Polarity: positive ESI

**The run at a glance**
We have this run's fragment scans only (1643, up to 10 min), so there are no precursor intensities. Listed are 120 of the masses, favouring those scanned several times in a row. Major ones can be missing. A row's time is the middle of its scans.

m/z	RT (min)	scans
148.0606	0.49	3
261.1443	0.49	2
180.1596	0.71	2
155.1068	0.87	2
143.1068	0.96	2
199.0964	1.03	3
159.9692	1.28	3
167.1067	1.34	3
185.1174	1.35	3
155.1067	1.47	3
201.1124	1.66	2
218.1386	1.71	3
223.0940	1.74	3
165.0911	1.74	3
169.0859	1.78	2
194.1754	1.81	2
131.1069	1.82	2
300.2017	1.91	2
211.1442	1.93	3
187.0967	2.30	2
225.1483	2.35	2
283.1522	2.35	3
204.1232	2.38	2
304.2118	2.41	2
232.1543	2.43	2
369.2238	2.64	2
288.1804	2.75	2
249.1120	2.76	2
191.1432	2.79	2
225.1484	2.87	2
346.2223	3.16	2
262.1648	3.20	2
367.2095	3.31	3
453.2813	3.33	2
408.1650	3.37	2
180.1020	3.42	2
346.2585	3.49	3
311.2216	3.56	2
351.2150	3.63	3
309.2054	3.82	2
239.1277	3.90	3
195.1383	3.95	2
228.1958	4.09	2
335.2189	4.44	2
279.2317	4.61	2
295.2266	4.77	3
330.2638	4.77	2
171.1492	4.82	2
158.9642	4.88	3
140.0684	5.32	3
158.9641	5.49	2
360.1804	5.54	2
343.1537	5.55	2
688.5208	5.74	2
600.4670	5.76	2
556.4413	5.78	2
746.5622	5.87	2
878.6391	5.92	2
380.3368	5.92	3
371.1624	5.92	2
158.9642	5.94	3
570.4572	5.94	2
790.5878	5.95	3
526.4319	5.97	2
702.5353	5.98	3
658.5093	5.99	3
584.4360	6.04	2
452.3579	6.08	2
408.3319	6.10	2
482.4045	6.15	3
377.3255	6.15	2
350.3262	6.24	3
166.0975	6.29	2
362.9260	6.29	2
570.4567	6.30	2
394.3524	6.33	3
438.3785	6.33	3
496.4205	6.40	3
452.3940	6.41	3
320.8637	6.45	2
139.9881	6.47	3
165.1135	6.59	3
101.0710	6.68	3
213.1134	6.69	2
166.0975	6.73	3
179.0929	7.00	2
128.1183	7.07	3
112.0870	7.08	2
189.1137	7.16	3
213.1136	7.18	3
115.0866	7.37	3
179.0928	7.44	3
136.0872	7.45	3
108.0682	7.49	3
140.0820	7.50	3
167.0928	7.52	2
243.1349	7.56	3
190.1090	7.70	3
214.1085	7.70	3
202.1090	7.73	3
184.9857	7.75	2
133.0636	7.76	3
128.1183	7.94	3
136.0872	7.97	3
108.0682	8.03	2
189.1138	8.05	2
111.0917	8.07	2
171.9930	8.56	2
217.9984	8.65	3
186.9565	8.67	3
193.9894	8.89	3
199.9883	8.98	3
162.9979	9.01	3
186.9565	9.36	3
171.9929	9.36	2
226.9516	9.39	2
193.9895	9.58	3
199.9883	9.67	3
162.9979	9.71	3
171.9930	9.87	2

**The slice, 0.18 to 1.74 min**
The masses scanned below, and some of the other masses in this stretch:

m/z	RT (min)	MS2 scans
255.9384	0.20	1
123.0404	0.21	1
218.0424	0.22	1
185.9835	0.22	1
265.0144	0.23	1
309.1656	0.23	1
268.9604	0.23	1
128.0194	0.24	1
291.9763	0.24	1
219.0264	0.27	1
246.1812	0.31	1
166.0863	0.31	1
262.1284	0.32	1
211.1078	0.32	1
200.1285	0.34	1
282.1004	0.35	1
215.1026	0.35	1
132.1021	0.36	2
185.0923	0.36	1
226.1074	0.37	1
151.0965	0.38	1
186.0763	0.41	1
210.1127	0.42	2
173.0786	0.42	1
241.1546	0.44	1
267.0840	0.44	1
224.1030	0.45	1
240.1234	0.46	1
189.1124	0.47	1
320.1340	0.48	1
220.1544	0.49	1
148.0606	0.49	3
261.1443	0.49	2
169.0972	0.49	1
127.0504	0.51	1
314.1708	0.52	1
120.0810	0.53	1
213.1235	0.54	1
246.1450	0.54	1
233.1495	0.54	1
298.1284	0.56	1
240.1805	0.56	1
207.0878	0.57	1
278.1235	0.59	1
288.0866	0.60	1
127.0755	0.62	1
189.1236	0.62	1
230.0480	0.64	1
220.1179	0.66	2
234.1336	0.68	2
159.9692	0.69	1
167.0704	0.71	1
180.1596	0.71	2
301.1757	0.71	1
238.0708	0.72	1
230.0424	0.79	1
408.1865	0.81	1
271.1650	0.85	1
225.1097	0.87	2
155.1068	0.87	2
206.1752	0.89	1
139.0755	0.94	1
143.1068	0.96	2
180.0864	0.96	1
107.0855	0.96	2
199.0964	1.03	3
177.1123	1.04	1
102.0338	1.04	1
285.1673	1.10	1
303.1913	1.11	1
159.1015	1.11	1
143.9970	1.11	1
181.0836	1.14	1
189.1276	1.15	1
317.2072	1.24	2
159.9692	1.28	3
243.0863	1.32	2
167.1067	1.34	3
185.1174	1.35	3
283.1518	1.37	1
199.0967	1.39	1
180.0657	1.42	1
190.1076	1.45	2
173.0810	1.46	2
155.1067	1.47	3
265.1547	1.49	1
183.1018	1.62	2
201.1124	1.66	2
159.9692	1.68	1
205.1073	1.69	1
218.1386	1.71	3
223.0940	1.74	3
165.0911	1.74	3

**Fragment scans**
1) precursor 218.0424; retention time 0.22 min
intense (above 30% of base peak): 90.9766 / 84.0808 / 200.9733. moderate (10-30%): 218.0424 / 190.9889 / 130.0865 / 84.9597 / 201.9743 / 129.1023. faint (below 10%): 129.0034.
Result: No formula scored well. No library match.

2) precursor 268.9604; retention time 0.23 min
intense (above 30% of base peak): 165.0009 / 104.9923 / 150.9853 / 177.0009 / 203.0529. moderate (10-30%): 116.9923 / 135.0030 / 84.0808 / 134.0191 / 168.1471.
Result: No formula scored well. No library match.

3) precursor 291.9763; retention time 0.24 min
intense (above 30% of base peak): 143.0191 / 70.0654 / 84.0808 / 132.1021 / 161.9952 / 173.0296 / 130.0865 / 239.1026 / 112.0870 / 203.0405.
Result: Low-mass fragments fit 84.0808 C5H10N+, 70.0654 C4H8N+. Often a marker: 84.0808 (lysine or pipecolate immonium), 70.0654 (proline immonium); isomers are possible. No formula scored well. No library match.

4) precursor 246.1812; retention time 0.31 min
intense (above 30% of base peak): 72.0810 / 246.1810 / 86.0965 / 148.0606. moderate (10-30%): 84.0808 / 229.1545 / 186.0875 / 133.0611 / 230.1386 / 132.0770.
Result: Likely formula C11H23N3O3 ([M+H]+, ion C11H24N3O3+). (p = 0.94). Likely class: Carboxylic acids and derivatives.
Peak assignments: 72.0810: C4H10N+ (loss of C7H14N2O3); 84.0808: C5H10N+ (loss of C6H14N2O3); 86.0965: C5H12N+ (loss of C6H12N2O3); 132.0770: C4H10N3O2+ (loss of C7H14O); 133.0611: C4H9N2O3+ (loss of C7H15N); 229.1545: C11H21N2O3+ (loss of NH3); 246.1810: C11H24N3O3+ (precursor)
Possible structures for C11H23N3O3 [M+H]+ (probability): N8-succinylspermidine, NCCCNCCCCNC(=O)CCC(=O)O, p=0.45; something else, p=0.55

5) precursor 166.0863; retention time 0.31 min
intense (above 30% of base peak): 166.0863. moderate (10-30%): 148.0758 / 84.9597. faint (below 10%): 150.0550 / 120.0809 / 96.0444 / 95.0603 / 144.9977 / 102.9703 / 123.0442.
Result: Ion formula C9H12NO2+; adduct and structure open. (p = 0.99).
Peak assignments: 96.0444: C5H6NO+ (loss of C4H6O); 120.0809: C8H10N+ (loss of CH2O2); 123.0442: C7H7O2+ (loss of C2H5N); 148.0758: C9H10NO+ (loss of H2O); 150.0550: C8H8NO2+ (loss of CH4); 166.0863: C9H12NO2+ (precursor)

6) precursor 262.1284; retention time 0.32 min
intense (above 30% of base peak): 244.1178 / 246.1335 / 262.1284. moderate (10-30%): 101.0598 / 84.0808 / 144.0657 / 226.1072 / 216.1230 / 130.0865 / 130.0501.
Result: Ion formula C11H20NO6+; adduct and structure open. (p = 1.00).
Peak assignments: 84.0808: C5H10N+ (loss of C6H10O6); 101.0598: C5H9O2+ (loss of C6H11NO4); 130.0501: C5H8NO3+ (loss of C6H12O3); 130.0865: C6H12NO2+ (loss of C5H8O4); 144.0657: C6H10NO3+ (loss of C5H10O3); 216.1230: C10H18NO4+ (loss of CH2O2); 226.1072: C11H16NO4+ (loss of 2 H2O); 244.1178: C11H18NO5+ (loss of H2O); 262.1284: C11H20NO6+ (precursor)

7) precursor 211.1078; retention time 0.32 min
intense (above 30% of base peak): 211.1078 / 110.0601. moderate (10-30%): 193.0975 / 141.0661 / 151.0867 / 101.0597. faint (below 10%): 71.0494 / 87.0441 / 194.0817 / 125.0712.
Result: Ion formula C10H15N2O3+; adduct and structure open. (p = 0.93).
Peak assignments: 71.0494: C4H7O+ (loss of C6H8N2O2); 87.0441: C4H7O2+ (loss of C6H8N2O); 101.0597: C5H9O2+ (loss of C5H6N2O); 110.0601: C6H8NO+ (loss of C4H7NO2); 125.0712: C6H9N2O+ (loss of C4H6O2); 141.0661: C6H9N2O2+ (loss of C4H6O); 151.0867: C8H11N2O+ (loss of C2H4O2); 193.0975: C10H13N2O2+ (loss of H2O); 194.0817: C10H12NO3+ (loss of NH3); 211.1078: C10H15N2O3+ (precursor)

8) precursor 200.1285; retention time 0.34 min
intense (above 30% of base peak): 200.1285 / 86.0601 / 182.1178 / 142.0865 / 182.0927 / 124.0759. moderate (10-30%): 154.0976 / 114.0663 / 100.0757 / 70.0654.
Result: Ion formula C10H18NO3+; adduct and structure open. (p = 0.98).
Peak assignments: 70.0654: C4H8N+ (loss of C6H10O3); 86.0601: C4H8NO+ (loss of C6H10O2); 100.0757: C5H10NO+ (loss of C5H8O2); 124.0759: C7H10NO+ (loss of C3H8O2); 142.0865: C7H12NO2+ (loss of C3H6O); 182.1178: C10H16NO2+ (loss of H2O); 200.1285: C10H18NO3+ (precursor)

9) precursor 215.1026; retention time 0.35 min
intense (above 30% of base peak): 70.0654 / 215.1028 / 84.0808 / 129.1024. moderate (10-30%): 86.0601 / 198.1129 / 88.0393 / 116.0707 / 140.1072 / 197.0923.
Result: Likely formula C9H14N2O4 ([M+H]+, ion C9H15N2O4+). (p = 0.94). Likely class: Carboxylic acids and derivatives.
Peak assignments: 70.0654: C4H8N+ (loss of C5H7NO4); 84.0808: C5H10N+ (loss of C4H5NO4); 86.0601: C4H8NO+ (loss of C5H7NO3); 88.0393: C3H6NO2+ (loss of C6H9NO2); 116.0707: C5H10NO2+ (loss of C4H5NO2); 129.1024: C6H13N2O+ (loss of C3H2O3); 140.1072: C8H14NO+ (loss of CHNO3); 197.0923: C9H13N2O3+ (loss of H2O); 215.1028: C9H15N2O4+ (precursor)

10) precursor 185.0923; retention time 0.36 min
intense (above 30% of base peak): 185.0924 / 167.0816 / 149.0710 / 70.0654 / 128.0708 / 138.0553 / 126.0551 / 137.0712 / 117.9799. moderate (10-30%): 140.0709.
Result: Ion formula C8H13N2O3+; adduct and structure open. (p = 0.96).
Peak assignments: 70.0654: C4H8N+ (loss of C4H5NO3); 126.0551: C6H8NO2+ (loss of C2H5NO); 128.0708: C6H10NO2+ (loss of C2H3NO); 137.0712: C7H9N2O+ (loss of CH4O2); 138.0553: C7H8NO2+ (loss of CH5NO); 140.0709: C7H10NO2+ (loss of CH3NO); 149.0710: C8H9N2O+ (loss of 2 H2O); 167.0816: C8H11N2O2+ (loss of H2O); 185.0924: C8H13N2O3+ (precursor)

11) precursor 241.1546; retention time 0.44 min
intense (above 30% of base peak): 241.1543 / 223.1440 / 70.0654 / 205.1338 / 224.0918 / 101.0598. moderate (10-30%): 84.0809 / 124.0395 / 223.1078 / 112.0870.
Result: Likely formula C12H20N2O3 ([M+H]+, ion C12H21N2O3+). (p = 0.75).
Peak assignments: 70.0654: C4H8N+ (loss of C8H13NO3); 84.0809: C5H10N+ (loss of C7H11NO3); 101.0598: C5H9O2+ (loss of C7H12N2O); 124.0395: C6H6NO2+ (loss of C6H15NO); 205.1338: C12H17N2O+ (loss of 2 H2O); 223.1440: C12H19N2O2+ (loss of H2O); 241.1543: C12H21N2O3+ (precursor)

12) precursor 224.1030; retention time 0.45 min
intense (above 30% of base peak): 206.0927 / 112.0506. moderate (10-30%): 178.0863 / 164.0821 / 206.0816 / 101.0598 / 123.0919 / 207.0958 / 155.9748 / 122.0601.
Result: Likely formula C10H13N3O3 ([M+H]+, ion C10H14N3O3+). (p = 0.77).
Peak assignments: 101.0598: C5H9O2+ (loss of C5H5N3O); 112.0506: C4H6N3O+ (loss of C6H8O2); 122.0601: C7H8NO+ (loss of C3H6N2O2); 123.0919: C7H11N2+ (loss of C3H3NO3); 164.0821: C8H10N3O+ (loss of C2H4O2); 206.0927: C10H12N3O2+ (loss of H2O)

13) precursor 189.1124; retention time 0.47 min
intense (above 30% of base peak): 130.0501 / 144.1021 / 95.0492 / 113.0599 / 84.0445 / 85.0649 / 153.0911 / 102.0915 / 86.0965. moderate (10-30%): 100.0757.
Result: Precursor loses 2 H2O to 153.0911. Low-mass fragments fit 144.1021 C7H14NO2+, 130.0501 C5H8NO3+, 113.0599 C6H9O2+, 86.0965 C5H12N+, 85.0649 C5H9O+. Often a marker: 86.0965 (leucine or isoleucine immonium); isomers are possible. No formula scored well. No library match.

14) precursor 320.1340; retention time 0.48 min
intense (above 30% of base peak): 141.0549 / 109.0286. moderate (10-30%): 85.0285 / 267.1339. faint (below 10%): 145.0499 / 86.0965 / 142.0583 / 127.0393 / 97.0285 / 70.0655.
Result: Ion formula C13H22NO8+; adduct and structure open. (p = 1.00). Likely class: Organooxygen compounds.
Peak assignments: 85.0285: C4H5O2+; 97.0285: C5H5O2+; 109.0286: C6H5O2+; 127.0393: C6H7O3+ (loss of C7H15NO5); 141.0549: C7H9O3+ (loss of C6H13NO5); 145.0499: C6H9O4+ (loss of C7H13NO4)

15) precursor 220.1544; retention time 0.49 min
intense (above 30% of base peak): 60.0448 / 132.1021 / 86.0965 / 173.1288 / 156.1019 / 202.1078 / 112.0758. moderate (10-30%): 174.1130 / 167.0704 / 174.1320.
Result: Likely formula C10H21NO4 ([M+H]+, ion C10H22NO4+). (p = 0.94).
Peak assignments: 60.0448: C2H6NO+ (loss of C8H16O3); 86.0965: C5H12N+ (loss of C5H10O4); 112.0758: C6H10NO+; 132.1021: C6H14NO2+ (loss of C4H8O2); 156.1019: C8H14NO2+; 174.1130: C8H16NO3+ (loss of C2H6O)

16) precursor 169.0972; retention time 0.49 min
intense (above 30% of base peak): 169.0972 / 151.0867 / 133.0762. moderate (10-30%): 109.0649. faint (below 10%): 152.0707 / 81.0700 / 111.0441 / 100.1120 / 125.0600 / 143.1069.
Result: Likely formula C8H12N2O2 ([M+H]+, ion C8H13N2O2+). (p = 0.91).
Peak assignments: 81.0700: C6H9+ (loss of C2H4N2O2); 109.0649: C7H9O+ (loss of CH4N2O); 111.0441: C6H7O2+ (loss of C2H6N2); 125.0600: C7H9O2+ (loss of CH4N2); 133.0762: C8H9N2+ (loss of 2 H2O); 151.0867: C8H11N2O+ (loss of H2O); 152.0707: C8H10NO2+ (loss of NH3); 169.0972: C8H13N2O2+ (precursor)
Possible structures for C8H12N2O2 [M+H]+ (probability): 2-[5-(2-hydroxyethyl)pyrazin-2-yl]ethanol, OCCc1cnc(CCO)cn1, p=0.30; 2-[3-(2-hydroxyethyl)pyrazin-2-yl]ethanol, OCCc1nccnc1CCO, p=0.11; something else, p=0.59

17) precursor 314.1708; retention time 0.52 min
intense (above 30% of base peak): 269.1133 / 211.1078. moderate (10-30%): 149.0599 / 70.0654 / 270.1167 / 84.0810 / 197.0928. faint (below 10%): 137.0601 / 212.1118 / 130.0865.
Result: Tentative composition C14H24N3O5+. (p = 0.66).
Peak assignments: 70.0654: C4H8N+; 84.0810: C5H10N+; 130.0865: C6H12NO2+ (loss of C8H12N2O3); 137.0601: C8H9O2+ (loss of C6H15N3O3); 149.0599: C9H9O2+ (loss of C5H15N3O3); 197.0928: C9H13N2O3+ (loss of C5H11NO2); 211.1078: C10H15N2O3+ (loss of C4H9NO2); 269.1133: C12H17N2O5+ (loss of C2H7N)

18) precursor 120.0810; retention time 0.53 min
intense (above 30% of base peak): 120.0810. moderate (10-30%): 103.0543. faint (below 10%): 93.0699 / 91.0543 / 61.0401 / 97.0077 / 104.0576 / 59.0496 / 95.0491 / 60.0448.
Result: Ion formula C8H10N+; adduct and structure open. (p = 1.00).
Peak assignments: 91.0543: C7H7+ (loss of CH3N); 93.0699: C7H9+ (loss of HCN); 103.0543: C8H7+ (loss of NH3); 120.0810: C8H10N+ (precursor)

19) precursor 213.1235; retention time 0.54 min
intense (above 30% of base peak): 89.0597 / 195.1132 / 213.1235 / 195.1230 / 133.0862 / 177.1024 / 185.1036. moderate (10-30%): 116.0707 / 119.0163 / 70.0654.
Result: Likely formula C10H16N2O3 ([M+H]+, ion C10H17N2O3+). (p = 0.97).
Peak assignments: 70.0654: C4H8N+ (loss of C6H9NO3); 89.0597: C4H9O2+ (loss of C6H8N2O); 116.0707: C5H10NO2+ (loss of C5H7NO); 133.0862: C6H13O3+ (loss of C4H4N2); 177.1024: C10H13N2O+ (loss of 2 H2O); 195.1132: C10H15N2O2+ (loss of H2O); 213.1235: C10H17N2O3+ (precursor)
Possible structures for C10H16N2O3 [M+H]+ (probability): OCCc1cnc(CCO)c(CCO)n1 (in silico), p=0.13; something else, p=0.87

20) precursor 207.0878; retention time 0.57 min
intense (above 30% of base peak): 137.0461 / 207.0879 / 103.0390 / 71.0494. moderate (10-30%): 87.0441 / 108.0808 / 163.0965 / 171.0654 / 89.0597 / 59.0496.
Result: Likely formula C9H10N4O2 ([M+H]+, ion C9H11N4O2+). (p = 0.79).
Peak assignments: 59.0496: C3H7O+ (loss of C6H4N4O); 71.0494: C4H7O+ (loss of C5H4N4O); 87.0441: C4H7O2+ (loss of C5H4N4); 108.0808: C7H10N+ (loss of C2HN3O2); 137.0461: C5H5N4O+ (loss of C4H6O); 207.0879: C9H11N4O2+ (precursor)
Possible structures for C9H10N4O2 [M+H]+ (probability): CC(=O)CCn1cnc2c(=O)[nH]cnc21 (in silico), p=0.09; CC(=O)CCn1cnc2nc[nH]c(=O)c21 (in silico), p=0.05; 9-(oxolan-2-yl)-1H-purin-6-one, O=c1[nH]cnc2c1ncn2C1CCCO1, p=0.04; 9-[(Z)-4-hydroxybut-2-enyl]-1H-purin-6-one, O=c1[nH]cnc2c1ncn2CC=CCO, p=0.03; something else, p=0.79

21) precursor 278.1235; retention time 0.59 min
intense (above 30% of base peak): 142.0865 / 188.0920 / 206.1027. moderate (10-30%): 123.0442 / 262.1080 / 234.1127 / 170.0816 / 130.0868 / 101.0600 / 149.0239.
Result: Likely formula C11H19NO7 ([M+H]+, ion C11H20NO7+). (p = 0.94). Likely class: Carboxylic acids and derivatives.
Peak assignments: 101.0600: C5H9O2+ (loss of C6H11NO5); 123.0442: C7H7O2+; 130.0868: C6H12NO2+ (loss of C5H8O5); 142.0865: C7H12NO2+ (loss of C4H8O5); 149.0239: C8H5O3+; 170.0816: C8H12NO3+ (loss of C3H8O4); 188.0920: C8H14NO4+ (loss of C3H6O3); 206.1027: C8H16NO5+ (loss of C3H4O2)

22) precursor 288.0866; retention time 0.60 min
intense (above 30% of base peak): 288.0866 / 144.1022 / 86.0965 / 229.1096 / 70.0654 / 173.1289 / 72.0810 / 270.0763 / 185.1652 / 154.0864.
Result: Tentative composition C15H14NO5+.

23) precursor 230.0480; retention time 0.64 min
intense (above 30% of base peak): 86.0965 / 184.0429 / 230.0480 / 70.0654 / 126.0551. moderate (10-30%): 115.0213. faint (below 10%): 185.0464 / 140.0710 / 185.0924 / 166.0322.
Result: Likely formula C9H11NO4S ([M+H]+, ion C9H12NO4S+). (p = 0.78). Likely class: Carboxylic acids and derivatives.
Peak assignments: 70.0654: C4H8N+ (loss of C5H4O4S); 115.0213: C5H7OS+ (loss of C4H5NO3); 126.0551: C6H8NO2+ (loss of C3H4O2S); 140.0710: C7H10NO2+ (loss of C2H2O2S); 166.0322: C8H8NOS+ (loss of CH2O2 + H2O); 184.0429: C8H10NO2S+ (loss of CH2O2); 230.0480: C9H12NO4S+ (precursor)
Possible structures for C9H11NO4S [M+H]+ (probability): CC1=C(C)C(=O)N(C(CS)C(=O)O)C1=O (in silico), p=0.07; CC1=C(O)C(=O)C2(C)SCC(C(=O)O)N12, p=0.05; something else, p=0.88

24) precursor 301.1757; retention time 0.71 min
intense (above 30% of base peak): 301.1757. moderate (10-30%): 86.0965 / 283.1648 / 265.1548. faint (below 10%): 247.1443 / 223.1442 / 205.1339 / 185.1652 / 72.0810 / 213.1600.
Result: Ion formula C14H25N2O5+; adduct and structure open. (p = 0.98).
Peak assignments: 72.0810: C4H10N+; 86.0965: C5H12N+; 185.1652: C10H21N2O+ (loss of C4H4O4); 205.1339: C12H17N2O+; 213.1600: C11H21N2O2+ (loss of C3H4O3); 223.1442: C12H19N2O2+ (loss of C2H6O3); 247.1443: C14H19N2O2+ (loss of 3 H2O); 265.1548: C14H21N2O3+ (loss of 2 H2O); 283.1648: C14H23N2O4+ (loss of H2O); 301.1757: C14H25N2O5+ (precursor)

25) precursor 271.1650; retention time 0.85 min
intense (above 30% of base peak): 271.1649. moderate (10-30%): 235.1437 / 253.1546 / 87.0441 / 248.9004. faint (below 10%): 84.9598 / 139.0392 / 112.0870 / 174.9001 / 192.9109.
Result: Tentative composition C13H23N2O4+. (p = 0.64).
Peak assignments: 87.0441: C4H7O2+ (loss of C9H16N2O2); 139.0392: C7H7O3+ (loss of C6H16N2O); 235.1437: C13H19N2O2+ (loss of 2 H2O); 253.1546: C13H21N2O3+ (loss of H2O); 271.1649: C13H23N2O4+ (precursor)

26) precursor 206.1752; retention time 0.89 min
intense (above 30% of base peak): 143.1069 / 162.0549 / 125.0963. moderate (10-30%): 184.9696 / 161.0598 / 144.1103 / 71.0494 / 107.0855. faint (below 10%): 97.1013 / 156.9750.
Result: Ion formula C10H24NO3+; adduct and structure open. (p = 0.94).
Peak assignments: 71.0494: C4H7O+; 97.1013: C7H13+; 107.0855: C8H11+; 125.0963: C8H13O+; 143.1069: C8H15O2+

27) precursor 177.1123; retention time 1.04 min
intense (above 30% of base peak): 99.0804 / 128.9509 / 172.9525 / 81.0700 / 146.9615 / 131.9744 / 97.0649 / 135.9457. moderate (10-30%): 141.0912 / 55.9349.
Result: Likely formula C8H16O4 ([M+H]+, ion C8H17O4+). Much of the strong signal is not assigned to this ion.

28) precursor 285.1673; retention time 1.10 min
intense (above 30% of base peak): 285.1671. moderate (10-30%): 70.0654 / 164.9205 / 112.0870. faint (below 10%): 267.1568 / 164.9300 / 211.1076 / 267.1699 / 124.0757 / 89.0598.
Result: Precursor loses H2O to 267.1568. Low-mass fragments fit 124.0757 C7H10NO+, 112.0870 C5H10N3+, 89.0598 C4H9O2+, 70.0654 C4H8N+. Often a marker: 89.0598 (polyethylene glycol unit), 70.0654 (proline immonium); isomers are possible. No formula scored well. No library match.

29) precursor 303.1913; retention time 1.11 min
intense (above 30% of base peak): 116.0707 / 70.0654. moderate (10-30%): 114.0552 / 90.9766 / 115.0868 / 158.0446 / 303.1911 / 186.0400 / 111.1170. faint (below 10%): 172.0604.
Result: Tentative composition C14H27N2O5+. (p = 0.65). Likely class: Carboxylic acids and derivatives.
Peak assignments: 70.0654: C4H8N+; 111.1170: C8H15+ (loss of C6H12N2O5); 114.0552: C5H8NO2+ (loss of C9H19NO3); 115.0868: C5H11N2O+ (loss of C9H16O4); 116.0707: C5H10NO2+ (loss of C9H17NO3); 158.0446: C6H8NO4+ (loss of C8H19NO); 172.0604: C7H10NO4+ (loss of C7H17NO); 303.1911: C14H27N2O5+ (precursor)
Possible structures for C14H26N2O5 [M+H]+ (probability): 9-[[(1S)-4-amino-1-carboxybutyl]amino]-9-oxononanoic acid, NCCCC(NC(=O)CCCCCCCC(=O)O)C(=O)O, p=0.40; something else, p=0.60

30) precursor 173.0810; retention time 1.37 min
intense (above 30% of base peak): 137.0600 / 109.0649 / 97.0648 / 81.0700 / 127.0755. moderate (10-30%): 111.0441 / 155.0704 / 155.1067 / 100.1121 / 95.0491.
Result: Ion formula C8H13O4+; adduct and structure open. (p = 1.00).
Peak assignments: 81.0700: C6H9+ (loss of C2H4O4); 95.0491: C6H7O+ (loss of C2H6O3); 97.0648: C6H9O+ (loss of C2H4O3); 109.0649: C7H9O+ (loss of CH2O2 + H2O); 111.0441: C6H7O2+ (loss of C2H6O2); 127.0755: C7H11O2+ (loss of CH2O2); 137.0600: C8H9O2+ (loss of 2 H2O); 155.0704: C8H11O3+ (loss of H2O)

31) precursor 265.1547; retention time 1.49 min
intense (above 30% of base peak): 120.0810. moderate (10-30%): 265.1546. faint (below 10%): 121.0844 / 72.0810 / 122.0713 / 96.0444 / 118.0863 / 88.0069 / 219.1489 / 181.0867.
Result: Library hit: Phenylalanylvaline; C14H20N2O3; [M+H]+; c1cccc(CC(N)C(=O)NC(C(=O)O)C(C)C)c1.
Peak assignments: 72.0810: C4H10N+ valine immonium; 118.0863: C5H12NO2+ from *NC(C(=O)O)C(C)C; 120.0810: C8H10N+ phenylalanine immonium; 219.1489: C13H19N2O+ (loss of CH2O2); 265.1546: C14H21N2O3+ (precursor)

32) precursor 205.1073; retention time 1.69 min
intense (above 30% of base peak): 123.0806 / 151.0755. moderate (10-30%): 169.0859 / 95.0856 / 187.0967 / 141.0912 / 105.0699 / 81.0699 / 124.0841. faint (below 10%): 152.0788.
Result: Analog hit: Hydroxysebacic acid | O=C(O)CCCCCCC(O)CC(=O)O | [M+H]+ | delta -14.0157 | -CH2. That gives C9H16O5 ([M+H]+). The formula is firmer than the structure.
Peak assignments: 81.0699: C6H9+ (loss of C3H8O5); 95.0856: C7H11+ (loss of C2H6O5); 105.0699: C8H9+; 123.0806: C8H11O+; 141.0912: C8H13O2+ (loss of CH2O2 + H2O); 151.0755: C9H11O2+ (loss of 3 H2O); 169.0859: C9H13O3+ (loss of 2 H2O); 187.0967: C9H15O4+ (loss of H2O)

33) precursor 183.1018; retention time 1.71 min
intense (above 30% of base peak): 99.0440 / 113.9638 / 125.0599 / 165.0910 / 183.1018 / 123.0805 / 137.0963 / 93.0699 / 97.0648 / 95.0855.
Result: Ion formula C10H15O3+; adduct and structure open. (p = 1.00).
Peak assignments: 93.0699: C7H9+ (loss of C3H6O3); 95.0855: C7H11+ (loss of C3H4O3); 97.0648: C6H9O+ (loss of C4H6O2); 99.0440: C5H7O2+ (loss of C5H8O); 123.0805: C8H11O+ (loss of C2H4O2); 125.0599: C7H9O2+ (loss of C3H6O); 137.0963: C9H13O+ (loss of CH2O2); 165.0910: C10H13O2+ (loss of H2O); 183.1018: C10H15O3+ (precursor)

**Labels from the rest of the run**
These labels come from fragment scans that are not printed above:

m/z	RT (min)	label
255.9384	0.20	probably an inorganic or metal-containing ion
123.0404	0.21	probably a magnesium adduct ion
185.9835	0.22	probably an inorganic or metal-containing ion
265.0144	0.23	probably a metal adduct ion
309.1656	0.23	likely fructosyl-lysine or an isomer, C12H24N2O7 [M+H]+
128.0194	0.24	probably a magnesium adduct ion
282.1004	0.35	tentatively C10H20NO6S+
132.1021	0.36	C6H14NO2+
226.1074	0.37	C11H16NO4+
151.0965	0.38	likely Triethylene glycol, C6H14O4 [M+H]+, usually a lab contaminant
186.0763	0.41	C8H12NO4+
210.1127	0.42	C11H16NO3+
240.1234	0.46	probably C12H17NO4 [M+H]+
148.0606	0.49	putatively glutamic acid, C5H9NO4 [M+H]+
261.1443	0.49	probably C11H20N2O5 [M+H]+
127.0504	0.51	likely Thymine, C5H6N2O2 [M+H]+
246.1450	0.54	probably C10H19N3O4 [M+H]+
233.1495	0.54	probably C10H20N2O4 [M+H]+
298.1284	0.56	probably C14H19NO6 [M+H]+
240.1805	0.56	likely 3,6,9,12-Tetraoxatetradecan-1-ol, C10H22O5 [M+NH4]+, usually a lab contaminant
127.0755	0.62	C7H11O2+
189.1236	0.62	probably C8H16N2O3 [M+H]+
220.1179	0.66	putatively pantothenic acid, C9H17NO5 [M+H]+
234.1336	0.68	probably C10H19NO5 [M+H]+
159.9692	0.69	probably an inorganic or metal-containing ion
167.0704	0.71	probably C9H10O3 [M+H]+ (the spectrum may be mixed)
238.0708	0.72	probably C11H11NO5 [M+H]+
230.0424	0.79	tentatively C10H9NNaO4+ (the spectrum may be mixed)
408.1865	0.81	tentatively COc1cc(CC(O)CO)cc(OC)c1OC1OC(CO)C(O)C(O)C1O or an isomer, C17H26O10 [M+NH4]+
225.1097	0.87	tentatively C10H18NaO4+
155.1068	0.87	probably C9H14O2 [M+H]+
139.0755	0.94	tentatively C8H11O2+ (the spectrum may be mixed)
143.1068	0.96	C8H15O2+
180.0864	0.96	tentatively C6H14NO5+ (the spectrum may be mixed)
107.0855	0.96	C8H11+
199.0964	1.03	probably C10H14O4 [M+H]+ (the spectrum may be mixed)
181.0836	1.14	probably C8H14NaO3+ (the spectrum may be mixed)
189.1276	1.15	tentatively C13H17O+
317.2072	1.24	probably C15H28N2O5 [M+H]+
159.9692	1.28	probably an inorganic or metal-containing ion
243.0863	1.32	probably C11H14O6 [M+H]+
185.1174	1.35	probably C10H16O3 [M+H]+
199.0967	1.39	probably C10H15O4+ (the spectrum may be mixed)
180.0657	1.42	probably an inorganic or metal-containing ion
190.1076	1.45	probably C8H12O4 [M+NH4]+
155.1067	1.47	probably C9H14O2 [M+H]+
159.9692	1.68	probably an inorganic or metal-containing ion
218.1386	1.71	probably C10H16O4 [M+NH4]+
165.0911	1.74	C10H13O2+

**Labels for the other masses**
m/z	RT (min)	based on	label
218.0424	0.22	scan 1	unlabelled
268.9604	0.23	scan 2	unlabelled
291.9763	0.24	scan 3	unlabelled
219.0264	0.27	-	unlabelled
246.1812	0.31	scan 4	probably C11H23N3O3 [M+H]+
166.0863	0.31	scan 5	C9H12NO2+
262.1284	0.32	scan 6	C11H20NO6+
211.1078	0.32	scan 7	C10H15N2O3+
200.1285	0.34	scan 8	C10H18NO3+
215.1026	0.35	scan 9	probably C9H14N2O4 [M+H]+
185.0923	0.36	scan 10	C8H13N2O3+
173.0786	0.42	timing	probably [M+Na]+ of the molecule that gives 151.0965 (likely Triethylene glycol), usually a lab contaminant
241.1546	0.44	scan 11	probably C12H20N2O3 [M+H]+
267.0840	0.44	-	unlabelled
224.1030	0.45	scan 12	probably C10H13N3O3 [M+H]+
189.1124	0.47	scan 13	unlabelled
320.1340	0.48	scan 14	C13H22NO8+
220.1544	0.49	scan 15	probably C10H21NO4 [M+H]+
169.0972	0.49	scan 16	probably C8H12N2O2 [M+H]+
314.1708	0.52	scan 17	tentatively C14H24N3O5+
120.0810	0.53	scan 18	C8H10N+
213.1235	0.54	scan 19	probably C10H16N2O3 [M+H]+
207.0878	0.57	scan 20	probably C9H10N4O2 [M+H]+
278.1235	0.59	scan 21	probably C11H19NO7 [M+H]+
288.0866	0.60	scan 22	tentatively C15H14NO5+
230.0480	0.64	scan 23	probably C9H11NO4S [M+H]+
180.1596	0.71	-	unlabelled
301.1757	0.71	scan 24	C14H25N2O5+
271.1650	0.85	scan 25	tentatively C13H23N2O4+
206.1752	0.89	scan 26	C10H24NO3+
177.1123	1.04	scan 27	probably C8H16O4 [M+H]+ (the spectrum may be mixed)
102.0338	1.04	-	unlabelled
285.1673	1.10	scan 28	unlabelled
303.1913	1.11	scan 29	tentatively C14H27N2O5+
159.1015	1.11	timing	probably [M+H-H2O]+ of the molecule that gives 177.1123 (C8H16O4)
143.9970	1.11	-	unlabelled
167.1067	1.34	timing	probably [M+H-H2O]+ of the molecule that gives 185.1174 (C10H16O3)
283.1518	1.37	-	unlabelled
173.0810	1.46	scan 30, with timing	probably [M+H]+ of the molecule that gives 190.1076 (C8H12O4)
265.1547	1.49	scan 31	putatively Phenylalanylvaline, C14H20N2O3 [M+H]+
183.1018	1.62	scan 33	C10H15O3+
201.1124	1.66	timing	probably [M+H]+ of the molecule that gives 218.1386 (C10H16O4)
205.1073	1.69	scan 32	probably C9H16O5 [M+H]+
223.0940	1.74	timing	probably [M+Na]+ of the molecule that gives 218.1386 (C10H16O4)

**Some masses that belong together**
- At 0.38 min, 2 masses probably come from one molecule, likely Triethylene glycol (C6H14O4), usually a lab contaminant: 151.0965 [M+H]+ and 173.0786 [M+Na]+.
- At 1.04 min, 2 masses probably come from one molecule, C8H16O4: 177.1123 [M+H]+ and 159.1015 [M+H-H2O]+.
- At 1.35 min, 2 masses probably come from one molecule, C10H16O3: 185.1174 [M+H]+ and 167.1067 [M+H-H2O]+.
- At 1.45 min, 2 masses probably come from one molecule, C8H12O4: 190.1076 [M+NH4]+ and 173.0810 [M+H]+.
- At 1.71 min, 3 masses probably come from one molecule, C10H16O4: 218.1386 [M+NH4]+, 201.1124 [M+H]+ and 223.0940 [M+Na]+.